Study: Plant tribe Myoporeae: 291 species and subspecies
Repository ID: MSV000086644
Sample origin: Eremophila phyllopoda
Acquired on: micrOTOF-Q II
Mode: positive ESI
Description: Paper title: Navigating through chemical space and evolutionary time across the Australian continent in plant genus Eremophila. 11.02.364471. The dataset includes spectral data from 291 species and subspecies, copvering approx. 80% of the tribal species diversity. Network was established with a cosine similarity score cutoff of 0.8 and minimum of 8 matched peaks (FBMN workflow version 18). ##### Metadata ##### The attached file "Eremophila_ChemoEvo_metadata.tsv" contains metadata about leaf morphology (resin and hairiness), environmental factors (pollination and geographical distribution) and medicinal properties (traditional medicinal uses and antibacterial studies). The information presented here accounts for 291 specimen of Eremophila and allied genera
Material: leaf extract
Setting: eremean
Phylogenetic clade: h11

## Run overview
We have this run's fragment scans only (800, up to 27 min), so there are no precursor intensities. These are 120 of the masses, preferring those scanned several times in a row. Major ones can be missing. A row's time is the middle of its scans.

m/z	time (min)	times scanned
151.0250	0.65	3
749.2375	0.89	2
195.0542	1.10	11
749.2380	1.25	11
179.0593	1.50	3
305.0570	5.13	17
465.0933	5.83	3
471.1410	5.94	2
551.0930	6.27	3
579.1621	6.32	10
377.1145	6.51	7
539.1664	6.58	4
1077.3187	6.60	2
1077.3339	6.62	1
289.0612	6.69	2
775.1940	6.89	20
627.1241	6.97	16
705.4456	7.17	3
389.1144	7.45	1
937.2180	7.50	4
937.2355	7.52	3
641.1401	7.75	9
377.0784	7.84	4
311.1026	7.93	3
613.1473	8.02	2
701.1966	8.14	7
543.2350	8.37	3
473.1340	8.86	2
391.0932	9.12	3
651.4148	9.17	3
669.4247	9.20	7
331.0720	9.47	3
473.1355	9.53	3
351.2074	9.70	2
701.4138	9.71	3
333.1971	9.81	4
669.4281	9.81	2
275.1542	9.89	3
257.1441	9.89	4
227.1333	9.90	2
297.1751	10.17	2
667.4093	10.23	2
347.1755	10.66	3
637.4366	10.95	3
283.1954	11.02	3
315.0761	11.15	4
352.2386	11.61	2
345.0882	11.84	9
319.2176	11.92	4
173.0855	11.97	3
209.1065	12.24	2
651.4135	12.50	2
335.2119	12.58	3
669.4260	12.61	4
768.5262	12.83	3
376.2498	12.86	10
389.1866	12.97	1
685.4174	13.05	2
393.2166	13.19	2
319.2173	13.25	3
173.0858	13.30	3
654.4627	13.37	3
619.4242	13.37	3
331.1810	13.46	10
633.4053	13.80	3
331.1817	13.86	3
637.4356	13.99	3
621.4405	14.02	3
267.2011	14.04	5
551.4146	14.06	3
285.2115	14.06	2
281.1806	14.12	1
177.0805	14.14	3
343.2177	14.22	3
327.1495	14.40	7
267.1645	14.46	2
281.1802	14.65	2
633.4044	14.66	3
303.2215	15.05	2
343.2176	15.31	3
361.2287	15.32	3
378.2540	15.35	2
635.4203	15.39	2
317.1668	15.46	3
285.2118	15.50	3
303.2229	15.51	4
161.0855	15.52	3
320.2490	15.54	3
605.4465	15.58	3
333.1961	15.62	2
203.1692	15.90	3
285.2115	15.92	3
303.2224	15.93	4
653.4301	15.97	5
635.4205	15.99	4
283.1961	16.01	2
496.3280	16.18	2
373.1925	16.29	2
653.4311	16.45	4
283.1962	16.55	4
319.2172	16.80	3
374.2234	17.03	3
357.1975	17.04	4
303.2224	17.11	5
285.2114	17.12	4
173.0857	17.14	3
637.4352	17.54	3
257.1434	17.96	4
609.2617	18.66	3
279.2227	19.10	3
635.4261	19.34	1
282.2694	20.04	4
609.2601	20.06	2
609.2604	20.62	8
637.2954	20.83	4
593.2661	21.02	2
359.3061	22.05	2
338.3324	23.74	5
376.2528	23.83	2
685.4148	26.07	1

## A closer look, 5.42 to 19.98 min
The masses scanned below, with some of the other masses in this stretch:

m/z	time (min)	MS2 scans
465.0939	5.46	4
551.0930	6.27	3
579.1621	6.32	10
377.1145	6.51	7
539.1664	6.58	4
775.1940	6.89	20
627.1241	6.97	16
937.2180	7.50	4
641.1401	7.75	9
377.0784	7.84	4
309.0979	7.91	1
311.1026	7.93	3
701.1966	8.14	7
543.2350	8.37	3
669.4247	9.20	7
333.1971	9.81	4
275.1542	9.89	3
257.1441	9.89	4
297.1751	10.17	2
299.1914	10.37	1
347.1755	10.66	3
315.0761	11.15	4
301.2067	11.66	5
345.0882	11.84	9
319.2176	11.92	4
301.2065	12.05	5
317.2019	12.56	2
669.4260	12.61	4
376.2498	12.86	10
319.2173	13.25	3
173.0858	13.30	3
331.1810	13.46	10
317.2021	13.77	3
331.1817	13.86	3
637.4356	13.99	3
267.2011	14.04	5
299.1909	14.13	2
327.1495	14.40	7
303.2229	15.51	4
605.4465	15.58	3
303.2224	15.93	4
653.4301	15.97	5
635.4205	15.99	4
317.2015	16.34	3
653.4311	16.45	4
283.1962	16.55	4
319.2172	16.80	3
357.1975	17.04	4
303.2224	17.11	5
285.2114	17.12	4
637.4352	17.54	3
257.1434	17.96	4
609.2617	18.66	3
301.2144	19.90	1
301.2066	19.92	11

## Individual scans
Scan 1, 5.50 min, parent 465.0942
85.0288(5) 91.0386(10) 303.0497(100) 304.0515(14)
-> Composition C21H21O12+; not identified further. Likely class: Flavonoids.
Peak formulas, by exact mass: 85.0288 = C4H5O2+; 91.0386 = C3H7O3+; 303.0497 = C15H11O7+

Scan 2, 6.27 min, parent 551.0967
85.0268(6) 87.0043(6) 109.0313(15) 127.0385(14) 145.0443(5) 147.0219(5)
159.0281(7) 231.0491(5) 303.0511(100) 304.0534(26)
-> Likely formula C24H22O15 ([M+H]+, ion C24H23O15+). Likely class: Flavonoids.
Peak formulas, by exact mass: 85.0268 = C4H5O2+; 127.0385 = C6H7O3+; 159.0281 = C6H7O5+; 231.0491 = C9H11O7+; 303.0511 = C15H11O7+

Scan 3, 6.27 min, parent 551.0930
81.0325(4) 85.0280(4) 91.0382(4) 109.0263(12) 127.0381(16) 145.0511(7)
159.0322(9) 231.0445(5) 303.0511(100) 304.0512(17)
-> Likely formula C24H22O15 ([M+H]+, ion C24H23O15+). Likely class: Flavonoids.
Peak formulas, by exact mass: 81.0325 = C5H5O+; 85.0280 = C4H5O2+; 91.0382 = C3H7O3+; 127.0381 = C6H7O3+; 145.0511 = C6H9O4+; 303.0511 = C15H11O7+

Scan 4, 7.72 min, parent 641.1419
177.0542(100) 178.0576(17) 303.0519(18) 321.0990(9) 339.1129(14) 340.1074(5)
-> Composition C31H29O15+; not identified further. Likely class: Flavonoids.
Peak formulas, by exact mass: 177.0542 = C10H9O3+; 339.1129 = C27H15+

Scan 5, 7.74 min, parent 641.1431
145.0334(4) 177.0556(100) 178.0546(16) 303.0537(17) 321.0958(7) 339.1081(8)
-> Composition C31H29O15+; not identified further. Likely class: Flavonoids.
Peak formulas, by exact mass: 177.0556 = C10H9O3+; 303.0537 = C8H15O12+; 321.0958 = C16H17O7+; 339.1081 = C16H19O8+

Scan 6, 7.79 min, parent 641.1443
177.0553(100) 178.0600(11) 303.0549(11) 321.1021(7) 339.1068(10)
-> Composition C31H29O15+; not identified further. Likely class: Flavonoids.
Peak formulas, by exact mass: 177.0553 = C10H9O3+; 303.0549 = C8H15O12+; 339.1068 = C16H19O8+

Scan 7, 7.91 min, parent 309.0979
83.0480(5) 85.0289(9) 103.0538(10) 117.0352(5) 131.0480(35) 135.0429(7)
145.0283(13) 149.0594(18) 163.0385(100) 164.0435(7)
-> Composition C15H17O7+; not identified further. Likely class: Cinnamic acids and derivatives.
Peak formulas, by exact mass: 83.0480 = C5H7O+; 85.0289 = C4H5O2+; 103.0538 = C8H7+; 117.0352 = C8H5O+; 131.0480 = C9H7O+; 135.0429 = C8H7O2+; 145.0283 = C9H5O2+; 149.0594 = C9H9O2+; 163.0385 = C9H7O3+

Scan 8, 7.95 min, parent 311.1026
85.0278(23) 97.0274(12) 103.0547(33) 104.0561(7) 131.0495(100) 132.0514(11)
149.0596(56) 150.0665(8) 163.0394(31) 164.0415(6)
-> Tentative composition C15H17O7+. The selected precursor is its M+2 isotope peak.

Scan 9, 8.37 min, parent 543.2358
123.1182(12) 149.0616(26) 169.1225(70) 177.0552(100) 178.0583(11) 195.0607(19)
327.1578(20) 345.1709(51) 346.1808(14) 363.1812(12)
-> Composition C26H39O12+; not identified further.
Candidates for C26H38O12 [M+H]+, with the chance of each: CC(=CCCC(C)CCO)C(=O)OCC1=CCC2C(C(=O)O)=COC(OC3OC(CO)C(O)C(O)C3O)C12 0.11; C=CC1C(OC2OC(CO)C(O)C(O)C2O)OC=C2C(=O)OC(OC(=O)C(C)CCCC(C)=CCO)CC21 0.04; other 0.85
Peak formulas, by exact mass: 123.1182 = C9H15+; 169.1225 = C10H17O2+; 177.0552 = C10H9O3+; 345.1709 = C20H25O5+; 363.1812 = C20H27O6+

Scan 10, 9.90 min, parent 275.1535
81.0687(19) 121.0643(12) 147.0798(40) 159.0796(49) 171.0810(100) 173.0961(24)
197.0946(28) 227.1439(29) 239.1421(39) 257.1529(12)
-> Likely calcium adduct ion: CaC12H27O4+.

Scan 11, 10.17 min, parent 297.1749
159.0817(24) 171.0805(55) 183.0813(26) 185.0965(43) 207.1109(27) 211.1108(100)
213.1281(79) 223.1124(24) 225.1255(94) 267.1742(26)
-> Likely calcium adduct ion: CaC13H27N3O2+.

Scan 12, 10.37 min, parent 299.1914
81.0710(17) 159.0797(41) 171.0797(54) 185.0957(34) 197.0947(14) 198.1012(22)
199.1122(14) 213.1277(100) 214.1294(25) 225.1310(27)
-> Likely calcium adduct ion: CaC15H31O3+.

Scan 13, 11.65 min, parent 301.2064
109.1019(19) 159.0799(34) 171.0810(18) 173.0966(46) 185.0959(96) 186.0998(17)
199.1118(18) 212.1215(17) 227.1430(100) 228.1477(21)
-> Likely calcium adduct ion: CaC18H31N+.

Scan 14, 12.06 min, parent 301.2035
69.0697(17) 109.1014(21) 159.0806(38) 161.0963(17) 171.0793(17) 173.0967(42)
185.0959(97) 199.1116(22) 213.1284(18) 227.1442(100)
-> Likely calcium adduct ion: CaC18H31N+.

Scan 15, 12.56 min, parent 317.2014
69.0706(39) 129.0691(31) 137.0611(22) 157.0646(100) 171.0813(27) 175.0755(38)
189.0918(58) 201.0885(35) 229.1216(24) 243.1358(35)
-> Likely calcium adduct ion: CaC11H32N3O3Na+.

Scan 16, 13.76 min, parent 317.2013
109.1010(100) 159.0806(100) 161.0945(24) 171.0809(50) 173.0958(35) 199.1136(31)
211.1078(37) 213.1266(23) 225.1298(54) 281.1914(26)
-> Likely calcium adduct ion: CaC13H31N3O3+.

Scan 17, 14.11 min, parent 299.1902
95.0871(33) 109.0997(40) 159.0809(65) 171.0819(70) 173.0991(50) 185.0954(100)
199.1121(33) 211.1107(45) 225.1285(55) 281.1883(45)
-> Likely calcium adduct ion: CaC15H31O3+.

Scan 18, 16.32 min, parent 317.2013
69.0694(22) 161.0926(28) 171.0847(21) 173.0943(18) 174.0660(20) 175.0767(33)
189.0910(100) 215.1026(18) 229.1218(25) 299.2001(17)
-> Likely calcium adduct ion: CaC15H33O4+.

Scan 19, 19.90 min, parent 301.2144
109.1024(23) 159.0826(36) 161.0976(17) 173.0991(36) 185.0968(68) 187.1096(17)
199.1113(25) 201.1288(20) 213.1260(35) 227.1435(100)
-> Composition C20H29O2+; not identified further.
Peak formulas, by exact mass: 109.1024 = C8H13+; 161.0976 = C11H13O+; 185.0968 = C13H13O+; 187.1096 = C13H15O+; 199.1113 = C14H15O+; 201.1288 = C14H17O+; 213.1260 = C15H17O+; 227.1435 = C16H19O+

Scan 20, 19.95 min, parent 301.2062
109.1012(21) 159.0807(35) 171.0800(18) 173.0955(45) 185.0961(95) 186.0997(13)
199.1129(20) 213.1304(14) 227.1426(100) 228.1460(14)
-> Likely calcium adduct ion: CaC18H31N+.

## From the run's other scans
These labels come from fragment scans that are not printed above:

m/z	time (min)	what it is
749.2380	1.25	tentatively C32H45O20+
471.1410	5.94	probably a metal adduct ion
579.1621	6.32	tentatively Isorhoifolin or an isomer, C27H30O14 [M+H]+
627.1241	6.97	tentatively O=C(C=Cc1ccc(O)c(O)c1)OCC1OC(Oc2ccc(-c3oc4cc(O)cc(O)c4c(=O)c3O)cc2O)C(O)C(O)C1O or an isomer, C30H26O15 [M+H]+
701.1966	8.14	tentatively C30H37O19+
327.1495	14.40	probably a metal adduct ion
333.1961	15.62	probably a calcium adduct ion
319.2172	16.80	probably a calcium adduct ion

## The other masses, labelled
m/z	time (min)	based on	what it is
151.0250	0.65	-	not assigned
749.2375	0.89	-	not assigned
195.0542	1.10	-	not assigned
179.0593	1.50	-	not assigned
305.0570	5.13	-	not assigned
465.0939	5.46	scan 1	C21H21O12+
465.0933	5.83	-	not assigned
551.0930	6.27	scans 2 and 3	probably C24H22O15 [M+H]+
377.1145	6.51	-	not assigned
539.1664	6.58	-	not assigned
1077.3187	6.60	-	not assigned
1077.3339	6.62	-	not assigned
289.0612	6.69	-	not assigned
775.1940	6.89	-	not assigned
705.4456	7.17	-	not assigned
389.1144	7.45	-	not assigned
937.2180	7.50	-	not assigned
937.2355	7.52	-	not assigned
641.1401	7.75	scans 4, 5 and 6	C31H29O15+
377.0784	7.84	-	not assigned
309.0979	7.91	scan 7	C15H17O7+
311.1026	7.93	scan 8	perhaps an isotope peak of C15H17O7+
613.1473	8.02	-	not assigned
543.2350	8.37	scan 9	C26H39O12+
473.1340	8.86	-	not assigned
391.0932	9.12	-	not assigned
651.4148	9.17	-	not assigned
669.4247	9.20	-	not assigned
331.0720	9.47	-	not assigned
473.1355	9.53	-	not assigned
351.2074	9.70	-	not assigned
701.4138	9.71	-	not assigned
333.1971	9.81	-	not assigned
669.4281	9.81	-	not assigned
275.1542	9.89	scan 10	probably a calcium adduct ion
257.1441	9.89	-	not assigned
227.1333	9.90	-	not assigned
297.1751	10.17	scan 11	probably a calcium adduct ion
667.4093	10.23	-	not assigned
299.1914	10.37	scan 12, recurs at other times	probably a calcium adduct ion (perhaps background, or a peak's tail)
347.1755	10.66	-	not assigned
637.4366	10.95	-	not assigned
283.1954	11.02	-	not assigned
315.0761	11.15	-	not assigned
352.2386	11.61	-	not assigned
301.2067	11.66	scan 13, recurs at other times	probably a calcium adduct ion (perhaps background, or a peak's tail)
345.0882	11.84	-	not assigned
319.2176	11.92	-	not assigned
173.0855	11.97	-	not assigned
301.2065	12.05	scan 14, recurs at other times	probably a calcium adduct ion (perhaps background, or a peak's tail)
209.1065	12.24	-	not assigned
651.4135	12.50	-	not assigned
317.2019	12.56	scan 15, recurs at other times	probably a calcium adduct ion (perhaps background, or a peak's tail)
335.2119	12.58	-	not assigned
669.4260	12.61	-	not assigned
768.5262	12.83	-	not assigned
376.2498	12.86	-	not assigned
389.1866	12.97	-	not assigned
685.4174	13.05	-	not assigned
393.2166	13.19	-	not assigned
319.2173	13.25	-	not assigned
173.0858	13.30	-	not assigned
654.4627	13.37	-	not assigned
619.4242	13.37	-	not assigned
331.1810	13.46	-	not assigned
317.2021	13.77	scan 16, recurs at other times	probably a calcium adduct ion (perhaps background, or a peak's tail)
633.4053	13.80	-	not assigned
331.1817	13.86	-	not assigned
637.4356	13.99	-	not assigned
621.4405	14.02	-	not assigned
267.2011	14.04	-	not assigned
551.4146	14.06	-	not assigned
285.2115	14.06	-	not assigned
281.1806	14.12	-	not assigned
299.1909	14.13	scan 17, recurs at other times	probably a calcium adduct ion (perhaps background, or a peak's tail)
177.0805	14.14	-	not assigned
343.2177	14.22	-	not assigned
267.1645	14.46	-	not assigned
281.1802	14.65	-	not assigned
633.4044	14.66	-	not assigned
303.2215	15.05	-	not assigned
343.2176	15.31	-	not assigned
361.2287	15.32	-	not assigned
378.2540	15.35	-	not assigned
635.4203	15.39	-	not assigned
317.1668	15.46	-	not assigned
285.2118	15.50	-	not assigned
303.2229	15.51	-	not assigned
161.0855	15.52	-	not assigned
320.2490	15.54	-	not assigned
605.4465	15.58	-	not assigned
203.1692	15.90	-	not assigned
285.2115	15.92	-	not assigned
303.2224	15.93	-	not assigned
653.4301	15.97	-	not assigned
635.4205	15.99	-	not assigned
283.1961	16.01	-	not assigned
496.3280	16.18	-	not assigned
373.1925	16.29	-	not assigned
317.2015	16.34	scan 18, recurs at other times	probably a calcium adduct ion (perhaps background, or a peak's tail)
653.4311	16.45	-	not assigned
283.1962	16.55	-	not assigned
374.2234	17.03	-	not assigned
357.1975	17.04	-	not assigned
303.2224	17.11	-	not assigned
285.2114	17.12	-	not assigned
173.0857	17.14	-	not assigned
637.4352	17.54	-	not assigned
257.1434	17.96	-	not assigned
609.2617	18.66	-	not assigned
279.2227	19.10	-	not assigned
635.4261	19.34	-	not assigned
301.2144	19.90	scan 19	C20H29O2+
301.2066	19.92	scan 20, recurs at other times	probably a calcium adduct ion (perhaps background, or a peak's tail)
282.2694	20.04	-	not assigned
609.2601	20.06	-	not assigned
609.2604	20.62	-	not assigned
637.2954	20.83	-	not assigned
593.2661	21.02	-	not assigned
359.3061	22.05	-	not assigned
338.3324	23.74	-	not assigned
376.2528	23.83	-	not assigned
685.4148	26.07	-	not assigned